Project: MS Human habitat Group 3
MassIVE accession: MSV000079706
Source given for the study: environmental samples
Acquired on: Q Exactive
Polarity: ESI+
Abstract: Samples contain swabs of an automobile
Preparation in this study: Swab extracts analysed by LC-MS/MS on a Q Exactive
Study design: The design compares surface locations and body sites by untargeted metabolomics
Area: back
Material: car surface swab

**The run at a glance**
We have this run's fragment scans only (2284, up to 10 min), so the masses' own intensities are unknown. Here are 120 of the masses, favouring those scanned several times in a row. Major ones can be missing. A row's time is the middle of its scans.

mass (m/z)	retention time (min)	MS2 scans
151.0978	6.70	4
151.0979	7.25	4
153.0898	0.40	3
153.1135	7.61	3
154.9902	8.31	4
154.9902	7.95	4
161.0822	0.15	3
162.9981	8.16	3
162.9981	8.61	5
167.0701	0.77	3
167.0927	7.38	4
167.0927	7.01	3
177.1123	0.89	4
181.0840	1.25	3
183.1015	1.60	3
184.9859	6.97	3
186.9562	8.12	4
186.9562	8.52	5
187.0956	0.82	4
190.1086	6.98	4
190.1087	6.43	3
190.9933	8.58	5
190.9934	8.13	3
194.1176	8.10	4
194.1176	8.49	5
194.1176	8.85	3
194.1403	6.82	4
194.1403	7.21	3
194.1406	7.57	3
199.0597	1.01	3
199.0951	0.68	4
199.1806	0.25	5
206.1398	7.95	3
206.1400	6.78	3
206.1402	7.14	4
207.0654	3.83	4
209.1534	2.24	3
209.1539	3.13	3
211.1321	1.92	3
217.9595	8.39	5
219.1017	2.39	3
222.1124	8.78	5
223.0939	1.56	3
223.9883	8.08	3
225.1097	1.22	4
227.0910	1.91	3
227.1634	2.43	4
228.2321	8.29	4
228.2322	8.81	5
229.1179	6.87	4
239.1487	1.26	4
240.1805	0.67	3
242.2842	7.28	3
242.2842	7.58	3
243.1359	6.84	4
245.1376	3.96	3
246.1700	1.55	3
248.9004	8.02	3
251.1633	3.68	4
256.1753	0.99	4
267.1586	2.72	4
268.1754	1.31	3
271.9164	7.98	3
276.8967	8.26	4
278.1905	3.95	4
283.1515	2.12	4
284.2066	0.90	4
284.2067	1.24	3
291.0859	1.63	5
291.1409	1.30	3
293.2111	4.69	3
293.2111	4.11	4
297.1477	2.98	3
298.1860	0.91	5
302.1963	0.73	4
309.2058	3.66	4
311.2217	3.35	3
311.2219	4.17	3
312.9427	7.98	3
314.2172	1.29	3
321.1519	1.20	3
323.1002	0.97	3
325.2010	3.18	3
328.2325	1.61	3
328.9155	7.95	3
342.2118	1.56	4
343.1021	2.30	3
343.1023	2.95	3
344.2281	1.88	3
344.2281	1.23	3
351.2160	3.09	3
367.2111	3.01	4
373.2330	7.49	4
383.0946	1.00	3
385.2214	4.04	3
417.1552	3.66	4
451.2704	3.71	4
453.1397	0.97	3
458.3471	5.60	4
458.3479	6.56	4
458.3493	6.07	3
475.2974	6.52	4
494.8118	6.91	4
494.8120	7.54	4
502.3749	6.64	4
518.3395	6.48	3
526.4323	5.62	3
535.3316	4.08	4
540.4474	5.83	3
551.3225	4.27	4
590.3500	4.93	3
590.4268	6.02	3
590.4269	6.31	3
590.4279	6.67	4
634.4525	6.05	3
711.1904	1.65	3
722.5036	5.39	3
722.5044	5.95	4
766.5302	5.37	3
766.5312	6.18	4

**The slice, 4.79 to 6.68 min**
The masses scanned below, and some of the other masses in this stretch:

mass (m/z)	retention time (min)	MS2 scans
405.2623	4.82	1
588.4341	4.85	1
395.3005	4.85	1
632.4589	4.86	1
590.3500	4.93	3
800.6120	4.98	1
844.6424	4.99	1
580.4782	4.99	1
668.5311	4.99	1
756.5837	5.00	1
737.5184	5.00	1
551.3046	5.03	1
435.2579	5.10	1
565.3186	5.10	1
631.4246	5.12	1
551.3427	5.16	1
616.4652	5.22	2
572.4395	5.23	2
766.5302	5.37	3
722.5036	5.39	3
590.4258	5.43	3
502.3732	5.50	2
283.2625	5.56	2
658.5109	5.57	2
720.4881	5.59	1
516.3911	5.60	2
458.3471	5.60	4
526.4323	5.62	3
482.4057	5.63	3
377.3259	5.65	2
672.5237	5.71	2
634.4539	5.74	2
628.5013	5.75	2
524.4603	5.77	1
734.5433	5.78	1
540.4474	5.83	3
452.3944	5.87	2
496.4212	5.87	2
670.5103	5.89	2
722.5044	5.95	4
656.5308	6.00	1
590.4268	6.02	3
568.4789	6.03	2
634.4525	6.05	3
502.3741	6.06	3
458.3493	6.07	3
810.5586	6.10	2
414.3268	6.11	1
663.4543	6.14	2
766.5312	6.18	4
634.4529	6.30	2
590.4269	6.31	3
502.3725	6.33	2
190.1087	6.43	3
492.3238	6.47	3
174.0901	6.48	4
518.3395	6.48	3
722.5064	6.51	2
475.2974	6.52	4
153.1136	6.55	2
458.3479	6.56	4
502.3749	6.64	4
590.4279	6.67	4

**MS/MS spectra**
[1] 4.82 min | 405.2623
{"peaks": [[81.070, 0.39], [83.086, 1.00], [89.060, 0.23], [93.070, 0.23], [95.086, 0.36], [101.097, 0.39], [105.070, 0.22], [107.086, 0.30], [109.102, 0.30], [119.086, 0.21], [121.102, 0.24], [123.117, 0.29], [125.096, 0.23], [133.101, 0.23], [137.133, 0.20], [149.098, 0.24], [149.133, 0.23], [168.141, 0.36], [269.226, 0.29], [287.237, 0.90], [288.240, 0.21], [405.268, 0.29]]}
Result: Best ion formula, uncertain: C24H37O5+.
Assigned peaks: m/z 81.070 C6H9+; m/z 83.086 C6H11+; m/z 93.070 C7H9+; m/z 95.086 C7H11+; m/z 101.097 C6H13O+; m/z 105.070 C8H9+; m/z 107.086 C8H11+; m/z 109.102 C8H13+; m/z 119.086 C9H11+; m/z 121.102 C9H13+; m/z 123.117 C9H15+; m/z 137.133 C10H17+; m/z 149.133 C11H17+; m/z 269.226 C20H29+; m/z 287.237 C20H31O+; m/z 405.268 C24H37O5+ (precursor)

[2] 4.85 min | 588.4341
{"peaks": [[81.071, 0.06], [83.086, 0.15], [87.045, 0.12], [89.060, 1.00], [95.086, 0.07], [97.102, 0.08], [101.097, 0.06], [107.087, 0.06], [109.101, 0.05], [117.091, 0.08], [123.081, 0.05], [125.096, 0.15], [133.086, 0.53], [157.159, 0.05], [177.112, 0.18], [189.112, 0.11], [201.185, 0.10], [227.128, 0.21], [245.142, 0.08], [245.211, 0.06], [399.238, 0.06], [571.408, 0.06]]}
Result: Best ion formula, uncertain: C28H62NO11+. The call may need more than this one scan.
Candidates for C28H58O11 [M+NH4]+, with the chance of each: CCCCCCCCOCCOCCOCCOCCOCCOCCOCCOCCOCCOCCO, p=23%; other, p=77%
Assigned peaks: m/z 83.086 C6H11+; m/z 87.045 C4H7O2+; m/z 89.060 C4H9O2+; m/z 95.086 C7H11+; m/z 97.102 C7H13+; m/z 101.097 C6H13O+; m/z 109.101 C8H13+; m/z 117.091 C6H13O2+; m/z 157.159 C10H21O+; m/z 177.112 C8H17O4+; m/z 189.112 C9H17O4+; m/z 201.185 C12H25O2+; m/z 227.128 C12H19O4+; m/z 245.211 C14H29O3+; m/z 571.408 C28H59O11+ (loss of NH3)

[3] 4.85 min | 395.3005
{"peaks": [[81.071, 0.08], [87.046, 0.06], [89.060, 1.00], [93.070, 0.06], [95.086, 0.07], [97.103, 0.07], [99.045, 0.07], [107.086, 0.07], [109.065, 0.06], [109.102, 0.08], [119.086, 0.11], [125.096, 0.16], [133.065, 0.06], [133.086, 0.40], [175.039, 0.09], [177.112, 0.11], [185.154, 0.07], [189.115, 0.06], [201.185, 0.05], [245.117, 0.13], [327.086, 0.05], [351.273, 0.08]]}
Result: Best ion formula, uncertain: C20H43O7+. This ion alone may not settle the call.
Assigned peaks: m/z 81.071 C6H9+; m/z 89.060 C4H9O2+; m/z 93.070 C7H9+; m/z 95.086 C7H11+; m/z 99.045 C5H7O2+; m/z 107.086 C8H11+; m/z 109.065 C7H9O+; m/z 109.102 C8H13+; m/z 119.086 C9H11+; m/z 133.065 C9H9O+; m/z 177.112 C8H17O4+; m/z 185.154 C11H21O2+; m/z 201.185 C12H25O2+; m/z 351.273 C18H39O6+ (loss of C2H4O)

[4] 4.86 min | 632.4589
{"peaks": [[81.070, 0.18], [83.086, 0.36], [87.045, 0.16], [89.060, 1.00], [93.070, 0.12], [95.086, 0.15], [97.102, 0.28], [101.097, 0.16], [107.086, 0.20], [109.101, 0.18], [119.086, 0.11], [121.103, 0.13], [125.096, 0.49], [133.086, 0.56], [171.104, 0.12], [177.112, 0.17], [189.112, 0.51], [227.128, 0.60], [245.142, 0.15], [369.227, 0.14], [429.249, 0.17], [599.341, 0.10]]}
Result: Likely formula C30H62O12 ([M+NH4]+, ion C30H66NO12+). Likely class: Organooxygen compounds.
Candidates for C30H62O12 [M+NH4]+, with the chance of each: CCCCCCCCOCCOCCOCCOCCOCCOCCOCCOCCOCCOCCOCCO, p=37%; other, p=63%
Assigned peaks: m/z 81.070 C6H9+; m/z 83.086 C6H11+; m/z 87.045 C4H7O2+; m/z 89.060 C4H9O2+; m/z 93.070 C7H9+; m/z 95.086 C7H11+; m/z 97.102 C7H13+; m/z 101.097 C6H13O+; m/z 107.086 C8H11+; m/z 109.101 C8H13+; m/z 119.086 C9H11+; m/z 171.104 C12H13N+•; m/z 177.112 C8H17O4+; m/z 189.112 C9H17O4+; m/z 227.128 C12H19O4+; m/z 245.142 C15H19NO2+•

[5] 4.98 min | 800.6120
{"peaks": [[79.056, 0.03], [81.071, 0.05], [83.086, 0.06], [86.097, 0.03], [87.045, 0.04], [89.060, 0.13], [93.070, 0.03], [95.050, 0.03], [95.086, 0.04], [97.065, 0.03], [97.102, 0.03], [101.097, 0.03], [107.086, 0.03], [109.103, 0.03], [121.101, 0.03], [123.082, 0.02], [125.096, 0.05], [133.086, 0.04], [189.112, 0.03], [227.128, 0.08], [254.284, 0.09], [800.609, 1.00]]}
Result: By mass alone: 121.101 C9H13+, 107.086 C8H11+, 101.097 C6H13O+, 97.102 C7H13+, 97.065 C6H9O+, 95.086 C7H11+, 95.050 C6H7O+, 93.070 C7H9+, 89.060 C4H9O2+, 87.045 C4H7O2+, 86.097 C5H12N+, 83.086 C6H11+, 81.071 C6H9+. Possible markers: 89.060 (polyethylene glycol unit), 86.097 (leucine or isoleucine immonium). No formula scored well. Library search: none.

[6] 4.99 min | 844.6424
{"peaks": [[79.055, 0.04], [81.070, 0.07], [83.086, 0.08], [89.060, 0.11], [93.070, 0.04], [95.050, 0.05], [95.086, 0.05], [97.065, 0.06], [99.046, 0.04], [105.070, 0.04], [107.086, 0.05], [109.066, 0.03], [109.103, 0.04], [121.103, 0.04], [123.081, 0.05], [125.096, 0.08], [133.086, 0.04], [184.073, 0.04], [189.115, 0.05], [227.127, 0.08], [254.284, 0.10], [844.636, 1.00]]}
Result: By mass alone: 107.086 C8H11+, 105.070 C8H9+, 97.065 C6H9O+, 95.086 C7H11+, 95.050 C6H7O+, 93.070 C7H9+, 89.060 C4H9O2+, 83.086 C6H11+, 81.070 C6H9+, 79.055 C6H7+. Possible markers: 89.060 (polyethylene glycol unit). No formula scored well. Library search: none.

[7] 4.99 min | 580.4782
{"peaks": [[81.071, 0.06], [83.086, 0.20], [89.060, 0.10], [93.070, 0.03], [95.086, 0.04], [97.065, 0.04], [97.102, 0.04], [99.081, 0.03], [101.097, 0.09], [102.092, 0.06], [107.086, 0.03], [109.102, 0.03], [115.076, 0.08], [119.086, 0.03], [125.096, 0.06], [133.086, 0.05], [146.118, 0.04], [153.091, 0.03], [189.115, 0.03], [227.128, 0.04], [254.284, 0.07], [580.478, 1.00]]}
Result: Formula candidates: C31H66NO8+ 0.81. Under C31H66NO8+: fragment formulas: 254.284 C17H36N+, 227.128 C12H19O4+, 153.091 C9H13O2+, 119.086 C9H11+, 115.076 C6H11O2+, 109.102 C8H13+, 107.086 C8H11+, 101.097 C6H13O+, 99.081 C6H11O+, 97.102 C7H13+, 97.065 C6H9O+, 95.086 C7H11+, 93.070 C7H9+, 83.086 C6H11+, 81.071 C6H9+. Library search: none.

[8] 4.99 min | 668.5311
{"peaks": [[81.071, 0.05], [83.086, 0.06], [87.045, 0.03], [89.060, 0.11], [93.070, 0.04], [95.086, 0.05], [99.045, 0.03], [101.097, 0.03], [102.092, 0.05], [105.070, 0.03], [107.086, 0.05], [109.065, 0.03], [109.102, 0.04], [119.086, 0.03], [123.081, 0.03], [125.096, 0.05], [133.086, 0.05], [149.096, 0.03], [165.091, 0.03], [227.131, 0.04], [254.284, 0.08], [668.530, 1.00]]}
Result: By mass alone: 149.096 C10H13O+, 119.086 C9H11+, 109.102 C8H13+, 109.065 C7H9O+, 107.086 C8H11+, 105.070 C8H9+, 102.092 C5H12NO+, 101.097 C6H13O+, 99.045 C5H7O2+, 95.086 C7H11+, 93.070 C7H9+, 89.060 C4H9O2+, 87.045 C4H7O2+, 83.086 C6H11+, 81.071 C6H9+. Possible markers: 89.060 (polyethylene glycol unit). Formula candidates: C35H74NO10+ 0.15. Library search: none.

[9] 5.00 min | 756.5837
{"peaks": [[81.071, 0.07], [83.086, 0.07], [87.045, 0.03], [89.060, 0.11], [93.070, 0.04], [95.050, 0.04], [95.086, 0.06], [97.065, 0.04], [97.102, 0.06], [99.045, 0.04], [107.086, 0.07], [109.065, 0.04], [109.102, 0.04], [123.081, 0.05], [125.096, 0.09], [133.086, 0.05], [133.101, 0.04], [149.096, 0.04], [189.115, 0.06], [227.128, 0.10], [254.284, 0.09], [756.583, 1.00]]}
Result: By mass alone: 109.102 C8H13+, 109.065 C7H9O+, 107.086 C8H11+, 99.045 C5H7O2+, 97.102 C7H13+, 97.065 C6H9O+, 95.086 C7H11+, 95.050 C6H7O+, 93.070 C7H9+, 89.060 C4H9O2+, 87.045 C4H7O2+, 83.086 C6H11+, 81.071 C6H9+. Possible markers: 89.060 (polyethylene glycol unit). Formula candidates: C39H82NO12+ 0.20. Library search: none.

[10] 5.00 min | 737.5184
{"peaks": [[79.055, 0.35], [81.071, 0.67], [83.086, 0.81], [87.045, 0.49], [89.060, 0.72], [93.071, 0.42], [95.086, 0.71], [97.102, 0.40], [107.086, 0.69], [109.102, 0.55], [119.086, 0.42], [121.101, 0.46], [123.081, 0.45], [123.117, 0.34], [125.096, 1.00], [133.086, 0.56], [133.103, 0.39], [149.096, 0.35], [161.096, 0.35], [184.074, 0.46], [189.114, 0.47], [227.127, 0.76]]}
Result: Formula candidates: C42H73O10+ 0.82. If right, neutral C42H72O10, [M+H]+. Under C42H73O10+: fragment formulas: 227.127 C12H19O4+, 161.096 C11H13O+, 149.096 C10H13O+, 123.117 C9H15+, 121.101 C9H13+, 119.086 C9H11+, 109.102 C8H13+, 107.086 C8H11+, 97.102 C7H13+, 95.086 C7H11+, 93.071 C7H9+, 87.045 C4H7O2+, 83.086 C6H11+, 81.071 C6H9+, 79.055 C6H7+. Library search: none.

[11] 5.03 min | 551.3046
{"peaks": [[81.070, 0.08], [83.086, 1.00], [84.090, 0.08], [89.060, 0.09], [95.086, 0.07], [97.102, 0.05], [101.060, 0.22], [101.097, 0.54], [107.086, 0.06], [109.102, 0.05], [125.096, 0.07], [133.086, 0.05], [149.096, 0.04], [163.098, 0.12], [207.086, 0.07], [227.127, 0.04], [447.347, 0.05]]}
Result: By mass alone: 107.086 C8H11+, 101.097 C6H13O+, 101.060 C5H9O2+, 95.086 C7H11+, 89.060 C4H9O2+, 83.086 C6H11+, 81.070 C6H9+. Formula candidates: C26H47O12+ 0.39. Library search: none.

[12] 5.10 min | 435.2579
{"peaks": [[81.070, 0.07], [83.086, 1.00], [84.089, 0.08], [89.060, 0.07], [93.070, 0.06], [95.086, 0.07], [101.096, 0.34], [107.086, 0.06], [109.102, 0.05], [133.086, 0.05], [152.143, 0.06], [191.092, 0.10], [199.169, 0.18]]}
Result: Formula candidates: C21H39O9+ 0.74. If right, neutral C21H38O9, [M+H]+. Under C21H39O9+: fragment formulas: 199.169 C12H23O2+, 191.092 C8H15O5+, 109.102 C8H13+, 107.086 C8H11+, 101.096 C6H13O+, 95.086 C7H11+, 93.070 C7H9+, 89.060 C4H9O2+, 83.086 C6H11+, 81.070 C6H9+. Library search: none.

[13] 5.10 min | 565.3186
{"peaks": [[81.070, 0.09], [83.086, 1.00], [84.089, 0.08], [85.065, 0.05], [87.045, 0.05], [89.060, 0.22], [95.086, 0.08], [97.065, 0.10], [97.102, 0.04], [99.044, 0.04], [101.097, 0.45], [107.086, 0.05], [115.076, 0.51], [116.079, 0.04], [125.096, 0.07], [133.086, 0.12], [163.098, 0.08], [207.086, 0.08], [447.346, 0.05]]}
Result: Formula candidates: C31H49O7S+ 0.64; C27H49O12+ 0.15; C34H45O7+ 0.12. Under C31H49O7S+: assigned ions: 447.346 C28H47O4+, 207.086 C8H15O6+, 115.076 C6H11O2+, 107.086 C8H11+, 101.097 C6H13O+, 99.044 C5H7O2+, 97.102 C7H13+, 97.065 C6H9O+, 95.086 C7H11+, 87.045 C4H7O2+, 85.065 C5H9O+, 83.086 C6H11+, 81.070 C6H9+. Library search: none.

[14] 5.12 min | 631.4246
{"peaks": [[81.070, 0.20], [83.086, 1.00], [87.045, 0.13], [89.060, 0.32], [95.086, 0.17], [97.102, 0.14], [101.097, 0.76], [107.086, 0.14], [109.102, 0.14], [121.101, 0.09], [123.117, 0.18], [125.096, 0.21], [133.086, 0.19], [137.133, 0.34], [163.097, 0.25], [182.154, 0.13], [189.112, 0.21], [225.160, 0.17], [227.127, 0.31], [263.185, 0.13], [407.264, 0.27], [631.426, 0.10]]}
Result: By mass alone: 137.133 C10H17+, 123.117 C9H15+, 121.101 C9H13+, 109.102 C8H13+, 107.086 C8H11+, 101.097 C6H13O+, 97.102 C7H13+, 95.086 C7H11+, 89.060 C4H9O2+, 87.045 C4H7O2+, 83.086 C6H11+, 81.070 C6H9+. Possible markers: 89.060 (polyethylene glycol unit). No formula scored well. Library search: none.

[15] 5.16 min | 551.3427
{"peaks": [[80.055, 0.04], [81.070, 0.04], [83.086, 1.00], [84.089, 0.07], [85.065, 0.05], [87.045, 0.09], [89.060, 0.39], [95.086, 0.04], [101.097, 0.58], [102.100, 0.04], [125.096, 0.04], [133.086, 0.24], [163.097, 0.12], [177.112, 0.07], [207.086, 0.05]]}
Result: Likely formula C27H50O11 ([M+H]+, ion C27H51O11+). Likely class: Fatty Acyls.
Candidates for C27H50O11 [M+H]+, with the chance of each: bis[6-(6-hydroxyhexoxycarbonyloxy)hexyl] carbonate, O=C(OCCCCCCO)OCCCCCCOC(=O)OCCCCCCOC(=O)OCCCCCCO, p=43%; CC(CCO)CCOC(=O)OCCCCCCOC(=O)OCCC(C)CCOC(=O)OCCC(C)CCO, p=7%; other, p=50%
Assigned peaks: m/z 81.070 C6H9+; m/z 83.086 C6H11+; m/z 85.065 C5H9O+; m/z 87.045 C4H7O2+; m/z 89.060 C4H9O2+; m/z 95.086 C7H11+; m/z 101.097 C6H13O+; m/z 163.097 C7H15O4+; m/z 177.112 C8H17O4+; m/z 207.086 C8H15O6+

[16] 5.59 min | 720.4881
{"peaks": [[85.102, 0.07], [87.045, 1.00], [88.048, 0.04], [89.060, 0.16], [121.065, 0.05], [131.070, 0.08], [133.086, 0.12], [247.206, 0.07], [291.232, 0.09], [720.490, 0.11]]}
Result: [M+NH4]+ of C37H66O12, probably CCCCCCCCCc1ccc(OCCOCCOCCOCCOCCOCCOCCOCCOCCOCCOC(C)=O)cc1.
Candidates for C37H66O12 [M+NH4]+, with the chance of each: CCCCCCCCCc1ccc(OCCOCCOCCOCCOCCOCCOCCOCCOCCOCCOC(C)=O)cc1, p=73%; other, p=27%
Assigned peaks: m/z 85.102 C6H13+ from *CCCCCC; m/z 87.045 C4H7O2+ from *CCOC(C)=O; m/z 89.060 C4H9O2+ from *CCOC(C)=O; m/z 121.065 C8H9O+; m/z 131.070 C6H11O3+ from *CCOCCOC(C)=O; m/z 247.206 C17H27O+ from *CCOc1ccc(CCCCCCCCC)cc1; m/z 291.232 C19H31O2+ from *CCOCCOc1ccc(CCCCCCCCC)cc1; m/z 720.490 C37H70NO12+ (precursor)

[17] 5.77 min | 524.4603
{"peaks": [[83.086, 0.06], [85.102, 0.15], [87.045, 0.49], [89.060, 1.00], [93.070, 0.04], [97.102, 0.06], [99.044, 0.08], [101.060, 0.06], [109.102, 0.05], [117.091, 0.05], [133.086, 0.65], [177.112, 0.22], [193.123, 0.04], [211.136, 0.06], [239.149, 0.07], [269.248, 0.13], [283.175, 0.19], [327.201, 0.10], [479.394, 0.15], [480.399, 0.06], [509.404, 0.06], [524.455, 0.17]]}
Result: By mass alone: 117.091 C6H13O2+, 101.060 C5H9O2+, 99.044 C5H7O2+, 97.102 C7H13+, 89.060 C4H9O2+, 87.045 C4H7O2+, 85.102 C6H13+, 83.086 C6H11+. Possible markers: 89.060 (polyethylene glycol unit). No formula scored well. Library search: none.

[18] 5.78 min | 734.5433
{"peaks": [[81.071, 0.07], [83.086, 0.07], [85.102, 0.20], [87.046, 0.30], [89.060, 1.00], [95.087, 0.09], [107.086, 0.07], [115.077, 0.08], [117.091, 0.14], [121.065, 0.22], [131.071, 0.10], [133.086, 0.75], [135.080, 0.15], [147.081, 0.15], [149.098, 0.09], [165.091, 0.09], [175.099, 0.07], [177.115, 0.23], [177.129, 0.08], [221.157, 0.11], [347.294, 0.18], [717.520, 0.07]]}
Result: By mass alone: 131.071 C6H11O3+, 121.065 C8H9O+, 117.091 C6H13O2+, 107.086 C8H11+, 89.060 C4H9O2+, 85.102 C6H13+, 83.086 C6H11+. Possible markers: 89.060 (polyethylene glycol unit). No formula scored well. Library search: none.

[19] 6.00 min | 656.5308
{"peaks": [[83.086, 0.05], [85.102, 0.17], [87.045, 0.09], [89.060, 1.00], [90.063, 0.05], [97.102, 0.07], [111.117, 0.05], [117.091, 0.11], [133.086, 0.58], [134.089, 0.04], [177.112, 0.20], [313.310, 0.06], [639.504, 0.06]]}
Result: [M+NH4]+ of C34H70O10; a weak lead is CCCCCCCCCCCCCCCCOCCOCCOCCOCCOCCOCCOCCOCCOCCO or something close to it. Likely class: Organooxygen compounds.
Assigned peaks: m/z 83.086 C6H11+; m/z 85.102 C6H13+; m/z 87.045 C4H7O2+; m/z 97.102 C7H13+; m/z 111.117 C8H15+; m/z 117.091 C6H13O2+; m/z 313.310 C20H41O2+; m/z 639.504 C34H71O10+ (loss of NH3)

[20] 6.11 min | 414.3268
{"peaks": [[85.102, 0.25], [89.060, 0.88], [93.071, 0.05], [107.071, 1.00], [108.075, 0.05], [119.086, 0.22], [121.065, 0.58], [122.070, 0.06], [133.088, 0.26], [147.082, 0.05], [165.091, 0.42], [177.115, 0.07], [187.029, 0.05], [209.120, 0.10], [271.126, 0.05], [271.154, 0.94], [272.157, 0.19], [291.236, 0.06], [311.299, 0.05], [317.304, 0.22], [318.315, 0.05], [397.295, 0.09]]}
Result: By mass alone: 121.065 C8H9O+, 119.086 C9H11+, 107.071 C4H11O3+, 89.060 C4H9O2+, 85.102 C6H13+. Possible markers: 89.060 (polyethylene glycol unit). No formula scored well. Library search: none.

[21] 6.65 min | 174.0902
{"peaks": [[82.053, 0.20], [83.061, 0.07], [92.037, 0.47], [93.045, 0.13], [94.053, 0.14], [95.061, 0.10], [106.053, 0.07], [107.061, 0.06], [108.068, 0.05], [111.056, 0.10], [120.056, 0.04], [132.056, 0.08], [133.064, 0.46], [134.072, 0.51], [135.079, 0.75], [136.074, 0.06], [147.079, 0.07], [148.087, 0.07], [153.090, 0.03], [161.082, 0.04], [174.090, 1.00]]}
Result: By mass alone: 134.072 C7H8N3+, 132.056 C7H6N3+, 120.056 C6H6N3+, 107.061 C6H7N2+. No formula scored well. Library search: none.

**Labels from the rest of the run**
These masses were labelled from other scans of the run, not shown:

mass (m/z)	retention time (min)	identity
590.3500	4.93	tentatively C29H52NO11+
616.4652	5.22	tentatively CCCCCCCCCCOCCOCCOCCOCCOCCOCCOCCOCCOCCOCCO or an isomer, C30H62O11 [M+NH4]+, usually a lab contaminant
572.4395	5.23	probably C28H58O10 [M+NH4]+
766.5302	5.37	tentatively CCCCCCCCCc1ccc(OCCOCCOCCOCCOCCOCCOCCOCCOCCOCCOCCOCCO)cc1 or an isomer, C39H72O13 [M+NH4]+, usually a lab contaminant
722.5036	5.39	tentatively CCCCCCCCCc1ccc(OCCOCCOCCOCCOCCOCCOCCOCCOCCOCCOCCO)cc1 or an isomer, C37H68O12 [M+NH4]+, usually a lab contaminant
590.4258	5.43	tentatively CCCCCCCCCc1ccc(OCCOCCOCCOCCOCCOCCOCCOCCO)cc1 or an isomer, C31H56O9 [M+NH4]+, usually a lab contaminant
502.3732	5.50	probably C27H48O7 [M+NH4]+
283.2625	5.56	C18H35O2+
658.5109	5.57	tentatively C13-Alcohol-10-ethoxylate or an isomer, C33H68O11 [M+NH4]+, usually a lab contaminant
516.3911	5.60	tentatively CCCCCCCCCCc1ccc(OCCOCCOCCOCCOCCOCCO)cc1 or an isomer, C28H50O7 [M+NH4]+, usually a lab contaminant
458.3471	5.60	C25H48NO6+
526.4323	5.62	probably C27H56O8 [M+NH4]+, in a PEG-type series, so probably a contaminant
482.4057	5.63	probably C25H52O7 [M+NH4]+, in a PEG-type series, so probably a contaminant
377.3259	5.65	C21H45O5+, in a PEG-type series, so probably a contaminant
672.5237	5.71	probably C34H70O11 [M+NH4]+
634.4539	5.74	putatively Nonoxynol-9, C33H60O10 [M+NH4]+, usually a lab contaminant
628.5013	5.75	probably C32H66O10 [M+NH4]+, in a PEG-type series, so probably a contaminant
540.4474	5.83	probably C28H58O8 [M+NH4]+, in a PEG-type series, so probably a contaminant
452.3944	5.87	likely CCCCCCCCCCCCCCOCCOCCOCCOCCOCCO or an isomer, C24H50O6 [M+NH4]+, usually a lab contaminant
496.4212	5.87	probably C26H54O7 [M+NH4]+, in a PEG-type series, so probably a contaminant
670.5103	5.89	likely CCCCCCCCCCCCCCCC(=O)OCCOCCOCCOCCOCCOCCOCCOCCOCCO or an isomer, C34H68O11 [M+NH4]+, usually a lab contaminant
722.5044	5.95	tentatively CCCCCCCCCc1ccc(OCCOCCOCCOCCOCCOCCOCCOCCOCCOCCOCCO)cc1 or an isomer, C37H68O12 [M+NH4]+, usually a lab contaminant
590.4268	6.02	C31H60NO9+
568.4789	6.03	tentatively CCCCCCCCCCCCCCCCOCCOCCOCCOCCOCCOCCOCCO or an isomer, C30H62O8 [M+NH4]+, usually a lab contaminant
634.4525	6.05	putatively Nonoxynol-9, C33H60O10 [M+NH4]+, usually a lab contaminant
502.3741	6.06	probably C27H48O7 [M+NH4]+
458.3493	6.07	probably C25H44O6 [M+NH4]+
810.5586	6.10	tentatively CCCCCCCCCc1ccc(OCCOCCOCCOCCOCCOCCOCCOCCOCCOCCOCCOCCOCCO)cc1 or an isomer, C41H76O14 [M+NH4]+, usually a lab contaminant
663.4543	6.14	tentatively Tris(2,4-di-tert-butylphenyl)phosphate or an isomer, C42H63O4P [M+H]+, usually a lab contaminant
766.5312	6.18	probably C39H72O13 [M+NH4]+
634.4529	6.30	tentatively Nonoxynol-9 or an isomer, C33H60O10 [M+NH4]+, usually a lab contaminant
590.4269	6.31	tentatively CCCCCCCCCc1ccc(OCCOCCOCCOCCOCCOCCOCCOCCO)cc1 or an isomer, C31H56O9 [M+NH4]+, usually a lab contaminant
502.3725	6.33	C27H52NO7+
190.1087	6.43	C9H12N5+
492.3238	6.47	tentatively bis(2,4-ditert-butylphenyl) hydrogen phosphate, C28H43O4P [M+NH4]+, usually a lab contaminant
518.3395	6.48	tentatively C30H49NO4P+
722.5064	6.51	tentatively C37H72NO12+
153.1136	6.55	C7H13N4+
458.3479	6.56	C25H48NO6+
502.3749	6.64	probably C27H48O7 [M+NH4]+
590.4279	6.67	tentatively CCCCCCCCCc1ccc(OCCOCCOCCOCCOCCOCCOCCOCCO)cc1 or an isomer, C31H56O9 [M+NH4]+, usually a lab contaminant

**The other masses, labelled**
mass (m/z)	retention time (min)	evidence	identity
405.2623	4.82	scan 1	tentatively C24H37O5+
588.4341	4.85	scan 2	tentatively C28H62NO11+, in a PEG-type series, so probably a contaminant
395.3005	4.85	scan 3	tentatively C20H43O7+
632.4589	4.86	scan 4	probably C30H62O12 [M+NH4]+, in a PEG-type series, so probably a contaminant
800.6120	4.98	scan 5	not assigned
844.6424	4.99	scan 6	not assigned
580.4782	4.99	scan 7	not assigned
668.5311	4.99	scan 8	not assigned
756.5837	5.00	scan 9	not assigned
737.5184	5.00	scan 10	not assigned
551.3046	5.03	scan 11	not assigned
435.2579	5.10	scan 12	not assigned
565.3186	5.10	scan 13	not assigned
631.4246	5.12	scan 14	not assigned
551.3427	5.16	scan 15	probably C27H50O11 [M+H]+
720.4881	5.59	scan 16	likely CCCCCCCCCc1ccc(OCCOCCOCCOCCOCCOCCOCCOCCOCCOCCOC(C)=O)cc1, C37H66O12 [M+NH4]+, usually a lab contaminant
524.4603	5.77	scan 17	not assigned
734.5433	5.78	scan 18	not assigned
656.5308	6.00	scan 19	tentatively CCCCCCCCCCCCCCCCOCCOCCOCCOCCOCCOCCOCCOCCOCCO or an isomer, C34H70O10 [M+NH4]+, usually a lab contaminant
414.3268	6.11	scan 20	not assigned
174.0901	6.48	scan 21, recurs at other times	not assigned (perhaps background, or a peak's tail)
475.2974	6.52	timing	probably [M+H]+ of the molecule that gives 492.3238 (C28H43O4P), usually a lab contaminant

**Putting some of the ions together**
- At 6.47 min, 2 masses probably come from one molecule, tentatively bis(2,4-ditert-butylphenyl) hydrogen phosphate (C28H43O4P), usually a lab contaminant: 492.3238 [M+NH4]+ and 475.2974 [M+H]+.